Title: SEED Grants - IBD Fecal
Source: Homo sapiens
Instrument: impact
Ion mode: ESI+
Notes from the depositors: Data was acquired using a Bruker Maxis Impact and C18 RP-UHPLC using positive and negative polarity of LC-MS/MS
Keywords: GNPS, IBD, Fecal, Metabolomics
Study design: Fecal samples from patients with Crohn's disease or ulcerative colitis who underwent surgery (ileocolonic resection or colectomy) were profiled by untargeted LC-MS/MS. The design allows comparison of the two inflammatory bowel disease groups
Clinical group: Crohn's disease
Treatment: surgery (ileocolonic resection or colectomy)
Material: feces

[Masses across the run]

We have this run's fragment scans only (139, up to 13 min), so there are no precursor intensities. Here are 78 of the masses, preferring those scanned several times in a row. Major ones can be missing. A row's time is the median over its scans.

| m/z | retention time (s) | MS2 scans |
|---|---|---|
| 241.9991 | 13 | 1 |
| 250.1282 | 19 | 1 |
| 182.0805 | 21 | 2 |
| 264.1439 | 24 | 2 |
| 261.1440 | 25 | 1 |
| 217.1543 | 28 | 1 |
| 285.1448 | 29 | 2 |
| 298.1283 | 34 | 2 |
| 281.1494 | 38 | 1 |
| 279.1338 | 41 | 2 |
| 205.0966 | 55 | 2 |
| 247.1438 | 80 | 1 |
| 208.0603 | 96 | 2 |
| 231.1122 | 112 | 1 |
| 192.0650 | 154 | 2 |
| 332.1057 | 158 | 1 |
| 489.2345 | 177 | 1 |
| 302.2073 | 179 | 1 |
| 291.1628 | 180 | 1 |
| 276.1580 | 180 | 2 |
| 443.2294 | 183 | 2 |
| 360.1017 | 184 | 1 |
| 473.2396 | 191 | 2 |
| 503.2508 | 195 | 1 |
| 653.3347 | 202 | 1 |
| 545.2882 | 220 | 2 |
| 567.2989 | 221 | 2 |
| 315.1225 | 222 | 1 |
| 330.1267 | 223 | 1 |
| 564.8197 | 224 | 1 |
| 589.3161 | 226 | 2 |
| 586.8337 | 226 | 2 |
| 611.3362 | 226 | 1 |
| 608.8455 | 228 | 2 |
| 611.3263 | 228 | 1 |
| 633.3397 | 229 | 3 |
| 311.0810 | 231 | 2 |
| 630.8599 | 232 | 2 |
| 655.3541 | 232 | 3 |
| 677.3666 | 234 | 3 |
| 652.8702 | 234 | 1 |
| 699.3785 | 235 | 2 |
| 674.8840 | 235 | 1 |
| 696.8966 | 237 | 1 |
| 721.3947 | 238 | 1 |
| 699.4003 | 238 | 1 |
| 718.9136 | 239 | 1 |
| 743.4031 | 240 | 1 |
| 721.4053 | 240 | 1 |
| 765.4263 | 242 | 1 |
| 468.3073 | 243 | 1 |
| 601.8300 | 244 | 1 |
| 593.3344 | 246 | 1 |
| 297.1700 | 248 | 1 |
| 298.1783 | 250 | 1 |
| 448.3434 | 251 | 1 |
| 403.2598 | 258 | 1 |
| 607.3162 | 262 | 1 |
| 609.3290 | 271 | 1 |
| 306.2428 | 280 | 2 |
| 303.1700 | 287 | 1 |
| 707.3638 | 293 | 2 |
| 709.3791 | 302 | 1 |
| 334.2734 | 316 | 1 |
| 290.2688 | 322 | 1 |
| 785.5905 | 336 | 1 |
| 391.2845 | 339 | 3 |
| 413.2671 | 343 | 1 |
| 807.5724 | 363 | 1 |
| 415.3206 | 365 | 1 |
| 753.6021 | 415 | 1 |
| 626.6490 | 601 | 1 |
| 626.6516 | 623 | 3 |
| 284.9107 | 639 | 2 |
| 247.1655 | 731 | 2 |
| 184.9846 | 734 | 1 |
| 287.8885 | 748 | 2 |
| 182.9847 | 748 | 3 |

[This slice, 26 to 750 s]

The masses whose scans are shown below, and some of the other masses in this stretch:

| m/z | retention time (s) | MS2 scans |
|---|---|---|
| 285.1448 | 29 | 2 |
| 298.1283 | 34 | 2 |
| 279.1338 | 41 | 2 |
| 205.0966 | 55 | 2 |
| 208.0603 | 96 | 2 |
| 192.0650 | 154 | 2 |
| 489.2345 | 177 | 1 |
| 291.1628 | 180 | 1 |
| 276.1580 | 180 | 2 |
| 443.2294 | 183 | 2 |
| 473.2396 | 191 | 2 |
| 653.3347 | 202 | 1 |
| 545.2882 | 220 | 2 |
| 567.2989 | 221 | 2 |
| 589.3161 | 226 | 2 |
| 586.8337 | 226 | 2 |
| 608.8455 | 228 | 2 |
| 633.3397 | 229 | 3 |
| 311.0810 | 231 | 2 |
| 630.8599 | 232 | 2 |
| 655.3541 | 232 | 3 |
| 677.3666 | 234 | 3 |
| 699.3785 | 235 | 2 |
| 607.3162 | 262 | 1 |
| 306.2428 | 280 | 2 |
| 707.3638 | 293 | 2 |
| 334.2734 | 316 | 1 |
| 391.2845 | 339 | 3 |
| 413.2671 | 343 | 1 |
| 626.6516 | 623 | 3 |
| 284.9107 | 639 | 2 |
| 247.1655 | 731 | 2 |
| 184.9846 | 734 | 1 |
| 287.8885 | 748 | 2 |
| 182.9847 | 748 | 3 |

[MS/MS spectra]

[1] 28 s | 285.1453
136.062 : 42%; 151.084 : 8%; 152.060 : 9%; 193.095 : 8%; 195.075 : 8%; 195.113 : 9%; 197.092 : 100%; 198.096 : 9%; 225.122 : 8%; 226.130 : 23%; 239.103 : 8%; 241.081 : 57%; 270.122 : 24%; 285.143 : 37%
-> [M+H]+ of C13H20N2O5, probably Palythene, CC=CNC1=C(OC)C(=NCC(=O)O)CC(O)(CO)C1. Confidence 0.86. Likely class: Carboxylic acids and derivatives.
Annotated peaks:
- 193.095: C10H13N2O2+
- 195.075: C9H11N2O3+
- 195.113: C10H15N2O2+
- 197.092: C9H13N2O3+
- 225.122: C11H17N2O3+ (*N=C1CC(O)(CO)CC(NC=CC)=C1OC)
- 239.103: C11H15N2O4+
- 241.081: C10H13N2O5+
- 285.143: C13H21N2O5+ (precursor)
Structure candidates for C13H20N2O5 [M+H]+, most likely first:
- Palythene, CC=CNC1=C(OC)C(=NCC(=O)O)CC(O)(CO)C1 (0.86)
- something else (0.14)

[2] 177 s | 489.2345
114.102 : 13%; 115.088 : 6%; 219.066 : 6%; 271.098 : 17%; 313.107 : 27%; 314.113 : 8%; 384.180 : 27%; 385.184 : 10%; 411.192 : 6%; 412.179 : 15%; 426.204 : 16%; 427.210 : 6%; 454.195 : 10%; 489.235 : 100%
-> Losses from the precursor: H2O + NH3 to 454.195. No confident formula. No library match.

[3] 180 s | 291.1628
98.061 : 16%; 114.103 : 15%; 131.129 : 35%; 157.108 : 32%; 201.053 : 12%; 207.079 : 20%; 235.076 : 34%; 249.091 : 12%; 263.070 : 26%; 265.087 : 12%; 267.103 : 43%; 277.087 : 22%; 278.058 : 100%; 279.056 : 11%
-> Small ions: 131.129 C5H15N4+. No confident formula. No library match.

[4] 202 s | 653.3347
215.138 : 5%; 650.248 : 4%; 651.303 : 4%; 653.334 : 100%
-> Composition C28H54NaO15+; not identified further. Another ion of the same compound would help confirm this.

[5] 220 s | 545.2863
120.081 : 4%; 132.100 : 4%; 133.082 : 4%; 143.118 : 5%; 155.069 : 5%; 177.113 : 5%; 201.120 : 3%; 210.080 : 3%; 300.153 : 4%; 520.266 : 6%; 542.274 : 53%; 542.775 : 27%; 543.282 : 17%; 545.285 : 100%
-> Small ions: 143.118 C7H15N2O+, 120.081 C8H10N+. No confident formula. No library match.

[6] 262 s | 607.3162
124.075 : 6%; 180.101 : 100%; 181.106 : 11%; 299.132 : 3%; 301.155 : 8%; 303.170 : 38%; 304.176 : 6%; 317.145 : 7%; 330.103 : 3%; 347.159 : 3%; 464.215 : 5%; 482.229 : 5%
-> Likely formula C33H42N4O7 ([M+H]+, ion C33H43N4O7+). Confidence 0.89. Likely class: Tetrapyrroles and derivatives.
Annotated peaks:
- 124.075: C7H10NO+
- 180.101: C10H14NO2+
- 303.170: C17H23N2O3+
- 317.145: C12H21N4O6+
- 464.215: C26H30N3O5+

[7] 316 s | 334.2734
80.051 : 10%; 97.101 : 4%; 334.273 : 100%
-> Ion formula probably C21H36NO2+.

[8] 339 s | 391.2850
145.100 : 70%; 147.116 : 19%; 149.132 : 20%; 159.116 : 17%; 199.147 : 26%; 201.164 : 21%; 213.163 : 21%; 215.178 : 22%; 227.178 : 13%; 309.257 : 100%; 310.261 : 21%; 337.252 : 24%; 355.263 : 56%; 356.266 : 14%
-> Level 2: 12-Ketolithocholic acid | C24H38O4 | [M+H]+ | CC(CCC(=O)O)C1CCC2C3CCC4CC(O)CCC4(C)C3CC(=O)C12C. Class: Steroids and steroid derivatives.
Annotated peaks:
- 145.100: C11H13+
- 147.116: C11H15+
- 149.132: C11H17+
- 159.116: C12H15+
- 199.147: C15H19+
- 201.164: C15H21+
- 213.163: C16H21+
- 215.178: C16H23+
- 227.178: C17H23+
- 309.257: C23H33+
- 337.252: C24H33O+
- 355.263: C24H35O2+

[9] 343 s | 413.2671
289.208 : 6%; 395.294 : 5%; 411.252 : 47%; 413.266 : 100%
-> Elutes with scan 8, and together they fit one molecule, C24H38O4, as [M+H]+ there and [M+Na]+ here. That would make the ion C24H38NaO4+.

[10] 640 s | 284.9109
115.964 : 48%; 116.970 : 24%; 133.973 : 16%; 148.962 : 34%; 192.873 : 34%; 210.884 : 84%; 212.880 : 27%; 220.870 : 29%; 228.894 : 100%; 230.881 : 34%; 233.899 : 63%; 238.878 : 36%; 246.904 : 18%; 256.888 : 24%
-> Likely inorganic or metal-containing ion. Confidence 0.80.

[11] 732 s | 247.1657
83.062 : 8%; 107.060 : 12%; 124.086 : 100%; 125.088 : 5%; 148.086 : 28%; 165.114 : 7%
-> Ion formula probably C12H19N6+. Confidence 0.74.
Annotated peaks:
- 107.060: C6H7N2+
- 124.086: C6H10N3+
- 148.086: C8H10N3+

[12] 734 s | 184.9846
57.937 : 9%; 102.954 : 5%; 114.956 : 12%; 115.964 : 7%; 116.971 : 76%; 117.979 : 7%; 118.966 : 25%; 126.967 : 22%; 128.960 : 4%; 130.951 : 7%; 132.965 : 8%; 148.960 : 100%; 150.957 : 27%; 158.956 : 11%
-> Likely inorganic or metal-containing ion. Confidence 0.80.

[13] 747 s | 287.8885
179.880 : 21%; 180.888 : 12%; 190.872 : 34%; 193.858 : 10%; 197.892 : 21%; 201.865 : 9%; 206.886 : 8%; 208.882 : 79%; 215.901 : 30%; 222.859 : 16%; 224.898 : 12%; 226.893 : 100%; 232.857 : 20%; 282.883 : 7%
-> Likely inorganic or metal-containing ion. Confidence 0.80.

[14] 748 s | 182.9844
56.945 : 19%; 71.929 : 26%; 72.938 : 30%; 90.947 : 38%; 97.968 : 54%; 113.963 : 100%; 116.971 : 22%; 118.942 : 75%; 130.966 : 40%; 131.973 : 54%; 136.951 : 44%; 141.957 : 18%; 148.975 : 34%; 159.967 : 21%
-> Likely inorganic or metal-containing ion. Confidence 0.80.

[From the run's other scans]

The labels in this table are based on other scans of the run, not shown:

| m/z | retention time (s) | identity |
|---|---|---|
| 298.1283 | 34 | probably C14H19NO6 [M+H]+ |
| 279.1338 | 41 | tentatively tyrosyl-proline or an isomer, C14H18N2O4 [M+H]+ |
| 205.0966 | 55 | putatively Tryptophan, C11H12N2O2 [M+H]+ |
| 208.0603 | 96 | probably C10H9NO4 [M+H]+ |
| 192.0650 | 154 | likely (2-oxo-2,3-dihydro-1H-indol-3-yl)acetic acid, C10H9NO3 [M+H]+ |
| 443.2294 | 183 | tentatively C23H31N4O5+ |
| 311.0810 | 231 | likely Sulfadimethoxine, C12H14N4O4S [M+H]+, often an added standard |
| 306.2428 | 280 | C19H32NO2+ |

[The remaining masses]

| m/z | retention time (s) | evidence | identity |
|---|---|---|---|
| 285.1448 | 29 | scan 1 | likely Palythene, C13H20N2O5 [M+H]+ |
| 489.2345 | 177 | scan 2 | no label |
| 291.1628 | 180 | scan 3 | no label |
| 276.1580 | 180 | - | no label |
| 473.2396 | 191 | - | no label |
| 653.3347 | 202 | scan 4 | probably C28H54NaO15+ |
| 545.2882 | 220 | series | probably a PEG-type polymer or detergent, in a series 44.026 Da apart in neutral mass |
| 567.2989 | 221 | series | probably a PEG-type polymer or detergent, in a series 44.026 Da apart in neutral mass |
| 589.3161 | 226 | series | probably a PEG-type polymer or detergent, in a series 44.026 Da apart in neutral mass |
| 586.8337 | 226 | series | probably a PEG-type polymer or detergent, in a series 44.026 Da apart in neutral mass |
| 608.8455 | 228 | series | probably a PEG-type polymer or detergent, in a series 44.026 Da apart in neutral mass |
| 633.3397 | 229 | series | probably a PEG-type polymer or detergent, in a series 44.026 Da apart in neutral mass |
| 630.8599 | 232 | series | probably a PEG-type polymer or detergent, in a series 44.026 Da apart in neutral mass |
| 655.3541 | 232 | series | probably a PEG-type polymer or detergent, in a series 44.026 Da apart in neutral mass |
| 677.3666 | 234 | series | probably a PEG-type polymer or detergent, in a series 44.026 Da apart in neutral mass |
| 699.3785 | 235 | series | probably a PEG-type polymer or detergent, in a series 44.026 Da apart in neutral mass |
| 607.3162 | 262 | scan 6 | probably C33H42N4O7 [M+H]+ |
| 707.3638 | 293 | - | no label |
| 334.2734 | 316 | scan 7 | tentatively C21H36NO2+ |
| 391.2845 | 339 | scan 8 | putatively 12-Ketolithocholic acid, C24H38O4 [M+H]+ |
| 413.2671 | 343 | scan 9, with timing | probably [M+Na]+ of the molecule that gives 391.2845 (putatively 12-Ketolithocholic acid) |
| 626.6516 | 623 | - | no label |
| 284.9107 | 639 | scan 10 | probably an inorganic or metal-containing ion |
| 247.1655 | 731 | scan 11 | tentatively C12H19N6+ |
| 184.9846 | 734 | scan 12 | probably an inorganic or metal-containing ion |
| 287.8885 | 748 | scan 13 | probably an inorganic or metal-containing ion |
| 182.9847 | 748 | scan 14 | probably an inorganic or metal-containing ion |

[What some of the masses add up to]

- At 339 s, 2 masses probably come from one molecule, putatively 12-Ketolithocholic acid (C24H38O4): 391.2845 [M+H]+ and 413.2671 [M+Na]+.